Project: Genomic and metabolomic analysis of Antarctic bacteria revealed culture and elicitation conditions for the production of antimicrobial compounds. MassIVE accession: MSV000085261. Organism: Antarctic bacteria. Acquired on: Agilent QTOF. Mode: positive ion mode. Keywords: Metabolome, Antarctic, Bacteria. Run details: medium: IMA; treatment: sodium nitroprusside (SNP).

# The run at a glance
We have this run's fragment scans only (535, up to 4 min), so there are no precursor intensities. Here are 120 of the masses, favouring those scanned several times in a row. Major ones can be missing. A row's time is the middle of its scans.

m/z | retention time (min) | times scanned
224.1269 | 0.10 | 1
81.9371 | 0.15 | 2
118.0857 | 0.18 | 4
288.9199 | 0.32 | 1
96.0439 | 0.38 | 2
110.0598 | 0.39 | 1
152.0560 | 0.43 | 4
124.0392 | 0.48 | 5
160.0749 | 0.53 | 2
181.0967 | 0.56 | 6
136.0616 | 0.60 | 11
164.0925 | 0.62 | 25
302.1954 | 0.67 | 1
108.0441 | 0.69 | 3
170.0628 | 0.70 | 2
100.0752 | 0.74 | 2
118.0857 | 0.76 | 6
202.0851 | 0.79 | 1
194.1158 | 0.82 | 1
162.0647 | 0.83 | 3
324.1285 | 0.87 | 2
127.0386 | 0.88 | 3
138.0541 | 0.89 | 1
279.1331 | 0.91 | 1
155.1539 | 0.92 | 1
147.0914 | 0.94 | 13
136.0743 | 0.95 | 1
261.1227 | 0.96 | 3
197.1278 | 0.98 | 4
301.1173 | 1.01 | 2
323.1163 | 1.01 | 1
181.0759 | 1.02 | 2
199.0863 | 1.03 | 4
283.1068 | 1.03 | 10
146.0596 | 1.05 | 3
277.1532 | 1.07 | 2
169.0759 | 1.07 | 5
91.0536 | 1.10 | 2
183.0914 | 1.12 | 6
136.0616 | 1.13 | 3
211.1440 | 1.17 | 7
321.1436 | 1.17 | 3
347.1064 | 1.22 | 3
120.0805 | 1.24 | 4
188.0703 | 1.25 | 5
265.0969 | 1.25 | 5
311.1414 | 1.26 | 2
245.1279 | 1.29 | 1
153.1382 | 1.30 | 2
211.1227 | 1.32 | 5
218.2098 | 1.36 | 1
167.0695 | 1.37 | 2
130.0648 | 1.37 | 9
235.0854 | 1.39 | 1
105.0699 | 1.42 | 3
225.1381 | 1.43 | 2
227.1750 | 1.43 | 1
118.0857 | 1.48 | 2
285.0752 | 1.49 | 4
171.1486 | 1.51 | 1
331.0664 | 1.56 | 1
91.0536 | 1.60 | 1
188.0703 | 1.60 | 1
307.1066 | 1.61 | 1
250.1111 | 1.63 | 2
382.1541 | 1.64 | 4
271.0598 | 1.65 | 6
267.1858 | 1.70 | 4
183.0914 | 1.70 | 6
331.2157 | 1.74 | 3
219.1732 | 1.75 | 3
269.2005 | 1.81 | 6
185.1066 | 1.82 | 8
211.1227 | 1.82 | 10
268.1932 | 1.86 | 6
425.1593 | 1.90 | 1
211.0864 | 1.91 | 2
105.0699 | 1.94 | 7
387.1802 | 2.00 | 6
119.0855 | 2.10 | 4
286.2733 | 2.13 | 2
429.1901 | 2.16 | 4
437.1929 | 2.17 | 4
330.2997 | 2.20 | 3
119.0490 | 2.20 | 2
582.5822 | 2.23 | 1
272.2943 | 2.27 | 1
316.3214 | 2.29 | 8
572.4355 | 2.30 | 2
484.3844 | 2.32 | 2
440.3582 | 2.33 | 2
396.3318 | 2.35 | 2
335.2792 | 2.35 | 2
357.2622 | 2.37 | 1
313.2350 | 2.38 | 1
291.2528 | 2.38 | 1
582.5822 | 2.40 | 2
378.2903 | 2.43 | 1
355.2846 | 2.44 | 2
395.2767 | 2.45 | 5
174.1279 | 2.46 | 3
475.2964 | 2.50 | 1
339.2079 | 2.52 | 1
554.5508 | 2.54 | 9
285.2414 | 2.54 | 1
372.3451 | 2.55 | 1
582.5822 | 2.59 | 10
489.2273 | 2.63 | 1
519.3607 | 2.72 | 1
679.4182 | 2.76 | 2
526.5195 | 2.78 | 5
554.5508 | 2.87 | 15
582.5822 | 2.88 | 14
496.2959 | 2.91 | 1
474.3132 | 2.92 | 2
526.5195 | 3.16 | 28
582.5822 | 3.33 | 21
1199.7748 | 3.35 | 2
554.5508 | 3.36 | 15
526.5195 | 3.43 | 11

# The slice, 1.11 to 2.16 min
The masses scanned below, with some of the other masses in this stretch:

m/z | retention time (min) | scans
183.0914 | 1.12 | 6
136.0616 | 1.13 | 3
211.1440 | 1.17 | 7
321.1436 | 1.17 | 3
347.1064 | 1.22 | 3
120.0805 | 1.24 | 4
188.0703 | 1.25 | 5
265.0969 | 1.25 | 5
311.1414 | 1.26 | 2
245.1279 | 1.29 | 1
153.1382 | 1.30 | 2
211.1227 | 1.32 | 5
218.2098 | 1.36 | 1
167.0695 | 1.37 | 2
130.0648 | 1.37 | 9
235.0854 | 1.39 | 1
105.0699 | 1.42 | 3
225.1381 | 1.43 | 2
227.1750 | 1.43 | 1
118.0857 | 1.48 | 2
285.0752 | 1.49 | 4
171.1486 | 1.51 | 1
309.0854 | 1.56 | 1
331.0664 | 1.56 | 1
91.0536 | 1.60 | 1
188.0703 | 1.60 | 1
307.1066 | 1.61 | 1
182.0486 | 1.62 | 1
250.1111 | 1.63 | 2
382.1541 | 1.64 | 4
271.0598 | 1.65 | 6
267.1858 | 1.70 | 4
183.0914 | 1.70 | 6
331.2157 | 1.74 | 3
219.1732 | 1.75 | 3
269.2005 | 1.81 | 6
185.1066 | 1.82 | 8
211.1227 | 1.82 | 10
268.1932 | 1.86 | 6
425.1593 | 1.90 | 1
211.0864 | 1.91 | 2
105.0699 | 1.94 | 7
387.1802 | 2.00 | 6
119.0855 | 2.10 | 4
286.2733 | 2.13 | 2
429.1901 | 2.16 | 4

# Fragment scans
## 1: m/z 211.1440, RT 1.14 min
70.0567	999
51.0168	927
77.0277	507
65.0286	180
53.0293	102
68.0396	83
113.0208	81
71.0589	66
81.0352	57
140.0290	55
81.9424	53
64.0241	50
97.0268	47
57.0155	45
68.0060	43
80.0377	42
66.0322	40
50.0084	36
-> Best ion formula, uncertain: C11H19N2O2+. This scan alone may not settle the call. Much of the strong signal is not assigned to this ion.

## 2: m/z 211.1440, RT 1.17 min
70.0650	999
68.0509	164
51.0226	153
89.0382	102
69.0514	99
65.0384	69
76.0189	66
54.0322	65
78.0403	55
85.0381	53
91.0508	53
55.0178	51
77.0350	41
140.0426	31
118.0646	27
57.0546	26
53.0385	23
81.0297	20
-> Ion C11H19N2O2+, likely [M+H]+ of C11H18N2O2; structure open.
Annotated peaks: 51.0226 = C4H3+ (loss of C7H16N2O2); 54.0322 = C3H4N+ (loss of C8H15NO2); 55.0178 = C3H3O+ (loss of C8H16N2O); 65.0384 = C5H5+ (loss of C6H14N2O2); 70.0650 = C4H8N+ (loss of C7H11NO2); 85.0381 = C3H5N2O+ (loss of C8H14O); 89.0382 = C7H5+; 91.0508 = C2H7N2O2+ (loss of C9H12)
Ranked candidates for C11H18N2O2 [M+H]+: Cyclo(proline-leucine), CC(C)CC1NC(=O)C2CCCN2C1=O 50%; not listed 50%

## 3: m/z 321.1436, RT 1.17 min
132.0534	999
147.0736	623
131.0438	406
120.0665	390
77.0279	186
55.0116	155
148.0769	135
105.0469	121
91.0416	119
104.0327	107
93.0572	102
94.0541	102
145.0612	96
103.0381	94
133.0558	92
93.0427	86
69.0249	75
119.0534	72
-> Ion C16H21N2O5+, likely [M+H]+ of C16H20N2O5; structure open. This scan alone may not settle the call.
Annotated peaks: 103.0381 = C4H7O3+; 104.0327 = C3H6NO3+; 120.0665 = C4H10NO3+; 131.0438 = C4H7N2O3+ (loss of C12H14O2); 145.0612 = C5H9N2O3+ (loss of C11H12O2)

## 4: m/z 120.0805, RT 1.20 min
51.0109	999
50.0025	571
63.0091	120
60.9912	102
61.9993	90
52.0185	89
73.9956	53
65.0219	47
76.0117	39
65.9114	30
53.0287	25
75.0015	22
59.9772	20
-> Ion formula C8H10N+; adduct and structure open.
Annotated peaks: 50.0025 = C3N+ (loss of C5H10); 52.0185 = C3H2N+ (loss of C5H8)

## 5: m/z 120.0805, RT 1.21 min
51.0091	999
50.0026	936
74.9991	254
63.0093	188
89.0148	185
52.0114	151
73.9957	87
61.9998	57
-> Ion formula C8H10N+; adduct and structure open.
Annotated peaks: 50.0026 = C3N+ (loss of C5H10)

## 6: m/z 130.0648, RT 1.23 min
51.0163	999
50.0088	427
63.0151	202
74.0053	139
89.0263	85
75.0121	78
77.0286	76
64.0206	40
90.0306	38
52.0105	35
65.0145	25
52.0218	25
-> Best ion formula, uncertain: C9H8N+. Much of the strong signal is not assigned to this ion.

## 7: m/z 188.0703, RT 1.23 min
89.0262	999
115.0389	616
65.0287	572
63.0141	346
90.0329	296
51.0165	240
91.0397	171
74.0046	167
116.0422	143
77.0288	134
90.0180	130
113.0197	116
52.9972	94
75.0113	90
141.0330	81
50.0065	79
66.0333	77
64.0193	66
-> Ion formula C11H10NO2+; adduct and structure open. This scan alone may not settle the call. Much of the strong signal is not assigned to this ion.

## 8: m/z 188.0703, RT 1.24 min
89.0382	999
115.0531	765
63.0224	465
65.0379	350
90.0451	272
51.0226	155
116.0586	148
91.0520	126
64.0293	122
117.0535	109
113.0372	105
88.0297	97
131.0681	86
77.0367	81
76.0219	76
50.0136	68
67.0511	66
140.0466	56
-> Ion formula C11H10NO2+; adduct and structure open.
Annotated peaks: 51.0226 = C4H3+ (loss of C7H7NO2); 63.0224 = C5H3+ (loss of C6H7NO2); 65.0379 = C5H5+ (loss of C6H5NO2); 77.0367 = C6H5+ (loss of C5H5NO2); 89.0382 = C7H5+ (loss of C4H5NO2); 113.0372 = C9H5+ (loss of C2H5NO2); 115.0531 = C9H7+ (loss of C2H3NO2)

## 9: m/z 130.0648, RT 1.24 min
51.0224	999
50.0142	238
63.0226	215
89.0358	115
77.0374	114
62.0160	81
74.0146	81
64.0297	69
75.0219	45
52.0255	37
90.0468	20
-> Level 3: C9H7N | [M+H]+ | Quinoline or isomer | c12ccccc1nccc2.
Annotated peaks: 51.0224 = C4H3+ (loss of C5H5N); 63.0226 = C5H3+ (loss of C4H5N); 77.0374 = C6H5+ (loss of C3H3N)

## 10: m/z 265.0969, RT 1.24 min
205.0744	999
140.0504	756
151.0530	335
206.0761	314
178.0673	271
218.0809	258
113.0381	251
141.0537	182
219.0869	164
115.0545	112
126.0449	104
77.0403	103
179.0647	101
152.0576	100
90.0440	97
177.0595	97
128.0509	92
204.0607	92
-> Ion C16H13N2O2+, likely [M+H]+ of C16H12N2O2; structure open.
Annotated peaks: 113.0381 = C9H5+ (loss of C7H8N2O2); 115.0545 = C9H7+ (loss of C7H6N2O2); 140.0504 = C10H6N+ (loss of C6H7NO2); 151.0530 = C12H7+ (loss of C4H6N2O2); 205.0744 = C14H9N2+ (loss of C2H4O2)
Ranked candidates for C16H12N2O2 [M+H]+: Perlolyrine, OCc1ccc(-c2nccc3c2[nH]c2ccccc23)o1 22%; 2-(1H-indolizino[8,7-b]indol-2-yl)acetic acid, O=C(O)CC1=Cn2ccc3c4ccccc4nc-3c2C1 7%; [2-(9H-pyrido[3,4-b]indol-1-yl)furan-3-yl]methanol, OCc1ccoc1-c1nccc2c1[nH]c1ccccc12 3%; not listed 68%

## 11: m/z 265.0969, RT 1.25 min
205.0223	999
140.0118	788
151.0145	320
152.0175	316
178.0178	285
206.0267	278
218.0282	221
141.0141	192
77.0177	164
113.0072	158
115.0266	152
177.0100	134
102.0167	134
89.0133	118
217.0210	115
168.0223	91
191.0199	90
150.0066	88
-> Ion formula C16H13N2O2+; adduct and structure open. This scan alone may not settle the call. Much of the strong signal is not assigned to this ion.

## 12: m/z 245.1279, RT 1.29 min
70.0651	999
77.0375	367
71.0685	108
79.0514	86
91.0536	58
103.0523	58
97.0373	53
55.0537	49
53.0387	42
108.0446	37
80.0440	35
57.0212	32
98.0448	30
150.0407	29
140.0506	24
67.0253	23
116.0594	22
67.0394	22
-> [M+H]+ of C14H16N2O2; a weak lead is cyclo(L-Phe-D-Pro), O=C1NC(Cc2ccccc2)C(=O)N2CCCC12 or something close to it.
Annotated peaks: 53.0387 = C4H5+ (loss of C10H12N2O2); 55.0537 = C4H7+ (loss of C10H10N2O2); 70.0651 = C4H8N+ (loss of C10H9NO2); 77.0375 = C6H5+ (loss of C8H12N2O2); 91.0536 = C7H7+ (loss of C7H10N2O2); 103.0523 = C8H7+ (loss of C6H10N2O2)

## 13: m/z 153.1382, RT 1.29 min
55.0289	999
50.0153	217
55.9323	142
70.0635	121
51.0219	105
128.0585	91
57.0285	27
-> Ion formula C9H17N2+; adduct and structure open.
Annotated peaks: 51.0219 = C4H3+ (loss of C5H14N2); 55.0289 = C2H3N2+ (loss of C7H14); 70.0635 = C4H8N+ (loss of C5H9N)

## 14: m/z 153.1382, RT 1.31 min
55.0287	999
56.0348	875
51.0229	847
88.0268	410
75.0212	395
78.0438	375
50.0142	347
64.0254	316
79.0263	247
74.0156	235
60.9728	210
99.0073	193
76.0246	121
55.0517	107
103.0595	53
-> Best ion formula, uncertain: C9H17N2+. Much of the strong signal is not assigned to this ion.

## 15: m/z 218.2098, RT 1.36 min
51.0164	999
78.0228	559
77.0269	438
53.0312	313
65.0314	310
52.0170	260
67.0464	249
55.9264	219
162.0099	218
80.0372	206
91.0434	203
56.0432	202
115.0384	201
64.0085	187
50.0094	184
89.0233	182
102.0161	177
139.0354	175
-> Best ion formula, uncertain: C12H28NO2+. This scan alone may not settle the call. Much of the strong signal is not assigned to this ion.

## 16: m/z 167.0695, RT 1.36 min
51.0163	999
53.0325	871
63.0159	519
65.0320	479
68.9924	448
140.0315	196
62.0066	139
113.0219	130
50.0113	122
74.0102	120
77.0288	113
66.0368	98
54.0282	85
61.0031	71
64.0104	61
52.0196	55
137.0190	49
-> Best ion formula, uncertain: C9H11O3+. This scan alone may not settle the call. Much of the strong signal is not assigned to this ion.

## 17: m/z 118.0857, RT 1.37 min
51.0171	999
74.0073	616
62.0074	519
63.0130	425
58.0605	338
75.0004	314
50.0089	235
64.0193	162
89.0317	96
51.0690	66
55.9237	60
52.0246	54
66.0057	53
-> Ion formula C5H12NO2+; adduct and structure open. This scan alone may not settle the call. Much of the strong signal is not assigned to this ion.

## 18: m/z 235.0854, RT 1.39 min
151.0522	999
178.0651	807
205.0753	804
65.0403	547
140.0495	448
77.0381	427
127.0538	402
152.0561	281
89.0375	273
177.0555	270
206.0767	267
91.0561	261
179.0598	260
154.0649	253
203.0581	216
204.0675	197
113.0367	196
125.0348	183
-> Ion C15H11N2O+, likely [M+H]+ of C15H10N2O; structure open. This scan alone may not settle the call.
Annotated peaks: 77.0381 = C6H5+ (loss of C9H6N2O); 89.0375 = C7H5+ (loss of C8H6N2O); 113.0367 = C9H5+ (loss of C6H6N2O); 127.0538 = C10H7+ (loss of C5H4N2O); 140.0495 = C10H6N+ (loss of C5H5NO); 151.0522 = C12H7+ (loss of C3H4N2O); 154.0649 = C11H8N+ (loss of C4H3NO); 178.0651 = C13H8N+ (loss of C2H3NO); 179.0598 = C12H7N2+ (loss of C3H4O); 205.0753 = C14H9N2+ (loss of CH2O)

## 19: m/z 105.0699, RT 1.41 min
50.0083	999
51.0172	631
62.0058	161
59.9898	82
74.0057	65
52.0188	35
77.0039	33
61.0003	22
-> Ion formula C8H9+; adduct and structure open. Much of the strong signal is not assigned to this ion.

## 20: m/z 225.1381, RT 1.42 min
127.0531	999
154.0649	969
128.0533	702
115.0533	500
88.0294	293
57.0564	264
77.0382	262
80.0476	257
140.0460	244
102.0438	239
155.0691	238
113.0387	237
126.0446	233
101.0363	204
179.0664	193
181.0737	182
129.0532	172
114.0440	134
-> Ion C15H17N2+, likely [M+H]+ of C15H16N2; structure open.
Annotated peaks: 77.0382 = C6H5+ (loss of C9H12N2); 80.0476 = C5H6N+ (loss of C10H11N); 113.0387 = C9H5+ (loss of C6H12N2); 115.0533 = C9H7+ (loss of C6H10N2); 127.0531 = C10H7+ (loss of C5H10N2); 154.0649 = C11H8N+ (loss of C4H9N); 181.0737 = C12H9N2+ (loss of C3H8)
Ranked candidates for C15H16N2 [M+H]+: 1-butyl-9H-pyrido[3,4-b]indole, CCCCc1nccc2c1[nH]c1ccccc12 23%; 1-(2-methylpropyl)-9H-pyrido[3,4-b]indole, CC(C)Cc1nccc2c1[nH]c1ccccc12 17%; not listed 60%

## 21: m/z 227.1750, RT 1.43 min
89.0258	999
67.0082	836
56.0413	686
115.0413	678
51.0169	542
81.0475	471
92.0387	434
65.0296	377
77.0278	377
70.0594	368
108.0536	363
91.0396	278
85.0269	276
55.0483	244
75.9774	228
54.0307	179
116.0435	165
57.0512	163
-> Best ion formula, uncertain: C12H23N2O2+. This scan alone may not settle the call. Much of the strong signal is not assigned to this ion.

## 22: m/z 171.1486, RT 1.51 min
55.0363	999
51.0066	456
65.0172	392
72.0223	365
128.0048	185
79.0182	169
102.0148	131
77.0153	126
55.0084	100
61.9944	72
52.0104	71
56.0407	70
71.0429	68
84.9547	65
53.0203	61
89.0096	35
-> Ion formula C9H19N2O+; adduct and structure open. This scan alone may not settle the call. Much of the strong signal is not assigned to this ion.

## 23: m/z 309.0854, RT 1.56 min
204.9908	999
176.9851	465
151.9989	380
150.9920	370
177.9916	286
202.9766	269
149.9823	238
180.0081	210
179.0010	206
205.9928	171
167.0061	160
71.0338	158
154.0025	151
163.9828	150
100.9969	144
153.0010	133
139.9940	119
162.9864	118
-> Ion formula C17H13N2O4+; adduct and structure open. This scan alone may not settle the call.

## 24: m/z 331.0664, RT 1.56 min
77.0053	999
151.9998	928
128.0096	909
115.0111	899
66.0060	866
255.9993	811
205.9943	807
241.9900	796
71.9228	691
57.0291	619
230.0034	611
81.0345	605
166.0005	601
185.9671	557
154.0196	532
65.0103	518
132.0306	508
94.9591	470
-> Best ion formula, uncertain: C17H12N2NaO4+. Another ion of the same compound would help confirm this. Much of the strong signal is not assigned to this ion.

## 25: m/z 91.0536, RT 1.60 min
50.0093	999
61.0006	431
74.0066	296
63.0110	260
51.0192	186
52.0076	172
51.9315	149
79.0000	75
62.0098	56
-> Ion formula C7H7+; adduct and structure open. This scan alone may not settle the call. Much of the strong signal is not assigned to this ion.

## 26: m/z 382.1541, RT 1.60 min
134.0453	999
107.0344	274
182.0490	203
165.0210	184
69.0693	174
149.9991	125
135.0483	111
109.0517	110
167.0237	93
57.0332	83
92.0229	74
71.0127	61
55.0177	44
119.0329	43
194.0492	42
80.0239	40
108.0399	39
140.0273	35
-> [M+H]+ of C16H23N5O4S; best candidate, uncertain: CSc1nc(NCC=C(C)C)c2ncn(C3OC(CO)C(O)C3O)c2n1.
Annotated peaks: 55.0177 = C3H3O+; 57.0332 = C3H5O+; 69.0693 = C5H9+; 71.0127 = C3H3O2+; 92.0229 = C4H2N3+; 119.0329 = C4H7O4+
Ranked candidates for C16H23N5O4S [M+H]+: CSc1nc(NCC=C(C)C)c2ncn(C3OC(CO)C(O)C3O)c2n1 63%; not listed 37%

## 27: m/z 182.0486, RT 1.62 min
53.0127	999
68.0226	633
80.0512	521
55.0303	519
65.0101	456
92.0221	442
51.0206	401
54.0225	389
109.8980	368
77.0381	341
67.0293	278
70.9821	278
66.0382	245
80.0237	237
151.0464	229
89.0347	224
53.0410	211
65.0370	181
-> By mass alone: 68.0226 C2H2N3+, 67.0293 C3H3N2+, 55.0303 C2H3N2+, 53.0127 C2HN2+. No formula scored well. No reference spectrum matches.

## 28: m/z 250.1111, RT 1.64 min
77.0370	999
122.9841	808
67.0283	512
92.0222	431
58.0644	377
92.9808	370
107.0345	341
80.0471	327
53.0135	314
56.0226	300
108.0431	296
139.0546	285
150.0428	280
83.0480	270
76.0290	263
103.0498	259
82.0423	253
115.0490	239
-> By mass alone: 67.0283 C3H3N2+, 58.0644 C3H8N+, 53.0135 C2HN2+. No formula scored well. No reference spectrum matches.

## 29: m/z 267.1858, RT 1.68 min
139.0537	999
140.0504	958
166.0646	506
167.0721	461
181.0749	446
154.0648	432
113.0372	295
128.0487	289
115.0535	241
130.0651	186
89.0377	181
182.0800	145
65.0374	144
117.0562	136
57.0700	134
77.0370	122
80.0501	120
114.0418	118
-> Reads as calcium adduct ion (CaC14H29NO+).

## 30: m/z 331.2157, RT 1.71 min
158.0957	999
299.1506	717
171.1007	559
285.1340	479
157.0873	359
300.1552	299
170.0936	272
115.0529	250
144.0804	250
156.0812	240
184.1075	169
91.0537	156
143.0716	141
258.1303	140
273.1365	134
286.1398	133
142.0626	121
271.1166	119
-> [M]+ of C23H27N2; best candidate, uncertain: CN1C(=CC2=[N+](C)c3ccccc3C2(C)C)C(C)(C)c2ccccc21. Much of the strong signal is not assigned to this ion.

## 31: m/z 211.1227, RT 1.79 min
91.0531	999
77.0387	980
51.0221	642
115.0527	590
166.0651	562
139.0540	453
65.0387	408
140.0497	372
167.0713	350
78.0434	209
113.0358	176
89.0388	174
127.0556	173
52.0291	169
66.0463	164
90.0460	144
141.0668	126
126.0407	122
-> Ion C14H15N2+, likely [M+H]+ of C14H14N2; structure open.
Annotated peaks: 51.0221 = C4H3+ (loss of C10H12N2); 65.0387 = C5H5+ (loss of C9H10N2); 77.0387 = C6H5+ (loss of C8H10N2); 89.0388 = C7H5+ (loss of C7H10N2); 91.0531 = C7H7+ (loss of C7H8N2); 115.0527 = C9H7+ (loss of C5H8N2); 139.0540 = C11H7+ (loss of C3H8N2); 140.0497 = C10H6N+ (loss of C4H9N); 166.0651 = C12H8N+ (loss of C2H7N)
Ranked candidates for C14H14N2 [M+H]+: N,N-diphenylaziridin-1-amine, c1ccc(N(c2ccccc2)N2CC2)cc1 7%; 2-ethenyl-1,1-diphenylhydrazine, C=CNN(c1ccccc1)c1ccccc1 5%; not listed 88%

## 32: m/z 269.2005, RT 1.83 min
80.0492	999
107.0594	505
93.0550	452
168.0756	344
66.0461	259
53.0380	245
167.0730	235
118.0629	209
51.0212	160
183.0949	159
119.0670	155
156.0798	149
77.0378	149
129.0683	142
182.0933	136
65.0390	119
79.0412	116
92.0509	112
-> Likely 6PPD, CC(C)CC(C)Nc1ccc(Nc2ccccc2)cc1 (C18H24N2, [M+H]+). Likely class: Organonitrogen compounds.
Annotated peaks: 51.0212 = C4H3+; 53.0380 = C4H5+; 65.0390 = C5H5+; 77.0378 = C6H5+ phenyl; 80.0492 = C5H6N+ (loss of C13H19N); 107.0594 = C6H7N2+ (loss of C12H18); 129.0683 = C10H9+ (loss of C8H16N2); 156.0798 = C11H10N+ (loss of C7H15N)
Ranked candidates for C18H24N2 [M+H]+: 6PPD, CC(C)CC(C)Nc1ccc(Nc2ccccc2)cc1 85%; 4-N-hexan-2-yl-1-N-phenylbenzene-1,4-diamine, CCCCC(C)Nc1ccc(Nc2ccccc2)cc1 4%; not listed 11%

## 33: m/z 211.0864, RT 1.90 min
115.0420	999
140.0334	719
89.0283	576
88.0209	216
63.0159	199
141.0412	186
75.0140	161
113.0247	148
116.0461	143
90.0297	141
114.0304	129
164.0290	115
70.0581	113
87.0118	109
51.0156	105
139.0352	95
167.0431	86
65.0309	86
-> Best ion formula, uncertain: C13H11N2O+. This scan alone may not settle the call. Much of the strong signal is not assigned to this ion.

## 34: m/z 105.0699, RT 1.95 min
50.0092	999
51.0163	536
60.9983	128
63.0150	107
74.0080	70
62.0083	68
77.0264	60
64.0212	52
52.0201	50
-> Ion formula C8H9+; adduct and structure open. Much of the strong signal is not assigned to this ion.

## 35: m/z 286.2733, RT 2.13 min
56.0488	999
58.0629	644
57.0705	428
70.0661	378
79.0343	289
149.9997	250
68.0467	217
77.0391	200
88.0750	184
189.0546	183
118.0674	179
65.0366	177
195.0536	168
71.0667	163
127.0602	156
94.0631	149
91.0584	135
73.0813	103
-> Ion C17H36NO2+, likely [M+H]+ of C17H35NO2; structure open. Much of the strong signal is not assigned to this ion.

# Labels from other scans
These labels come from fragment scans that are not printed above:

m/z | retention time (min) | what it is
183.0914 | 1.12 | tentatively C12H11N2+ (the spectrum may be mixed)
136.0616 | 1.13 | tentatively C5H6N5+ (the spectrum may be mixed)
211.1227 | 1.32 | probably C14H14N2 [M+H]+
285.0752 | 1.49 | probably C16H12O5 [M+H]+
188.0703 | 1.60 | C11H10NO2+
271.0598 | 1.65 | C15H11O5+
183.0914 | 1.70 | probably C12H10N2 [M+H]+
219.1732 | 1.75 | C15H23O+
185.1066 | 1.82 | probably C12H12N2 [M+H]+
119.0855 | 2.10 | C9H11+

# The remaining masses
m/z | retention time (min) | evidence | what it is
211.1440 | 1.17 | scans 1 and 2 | probably C11H18N2O2 [M+H]+
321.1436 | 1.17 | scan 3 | probably C16H20N2O5 [M+H]+
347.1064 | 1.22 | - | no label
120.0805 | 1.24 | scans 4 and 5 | C8H10N+
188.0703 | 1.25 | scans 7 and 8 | probably C11H10NO2+ (the spectrum may be mixed)
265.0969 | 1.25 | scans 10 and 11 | probably C16H12N2O2 [M+H]+
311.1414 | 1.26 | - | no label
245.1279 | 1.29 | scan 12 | tentatively cyclo(L-Phe-D-Pro) or an isomer, C14H16N2O2 [M+H]+
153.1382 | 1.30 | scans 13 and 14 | C9H17N2+
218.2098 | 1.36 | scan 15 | tentatively C12H28NO2+ (the spectrum may be mixed)
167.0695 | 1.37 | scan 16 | tentatively C9H11O3+ (the spectrum may be mixed)
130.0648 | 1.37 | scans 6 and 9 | tentatively Quinoline or an isomer, C9H7N [M+H]+
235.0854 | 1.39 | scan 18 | probably C15H10N2O [M+H]+
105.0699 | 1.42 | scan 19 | probably C8H9+ (the spectrum may be mixed)
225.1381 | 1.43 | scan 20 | probably C15H16N2 [M+H]+
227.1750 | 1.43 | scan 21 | tentatively C12H23N2O2+ (the spectrum may be mixed)
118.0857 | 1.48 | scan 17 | probably C5H12NO2+ (the spectrum may be mixed)
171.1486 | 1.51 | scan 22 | probably C9H19N2O+ (the spectrum may be mixed)
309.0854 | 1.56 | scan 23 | probably C17H13N2O4+
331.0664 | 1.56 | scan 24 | tentatively C17H12N2NaO4+ (the spectrum may be mixed)
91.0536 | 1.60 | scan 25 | probably C7H7+ (the spectrum may be mixed)
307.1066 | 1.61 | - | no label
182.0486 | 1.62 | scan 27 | no label
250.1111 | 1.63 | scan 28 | no label
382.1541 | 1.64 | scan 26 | tentatively CSc1nc(NCC=C(C)C)c2ncn(C3OC(CO)C(O)C3O)c2n1, C16H23N5O4S [M+H]+
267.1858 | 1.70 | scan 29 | probably a calcium adduct ion
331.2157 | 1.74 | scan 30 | tentatively CN1C(=CC2=[N+](C)c3ccccc3C2(C)C)C(C)(C)c2ccccc21, C23H27N2 [M]+ (the spectrum may be mixed), usually a lab contaminant
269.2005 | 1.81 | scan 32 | likely 6PPD, C18H24N2 [M+H]+, usually a lab contaminant
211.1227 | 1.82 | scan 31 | probably C14H14N2 [M+H]+
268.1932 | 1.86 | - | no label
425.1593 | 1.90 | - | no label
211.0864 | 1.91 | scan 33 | tentatively C13H11N2O+ (the spectrum may be mixed)
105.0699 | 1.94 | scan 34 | probably C8H9+ (the spectrum may be mixed)
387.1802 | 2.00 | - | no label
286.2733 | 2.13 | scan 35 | probably C17H35NO2 [M+H]+ (the spectrum may be mixed)
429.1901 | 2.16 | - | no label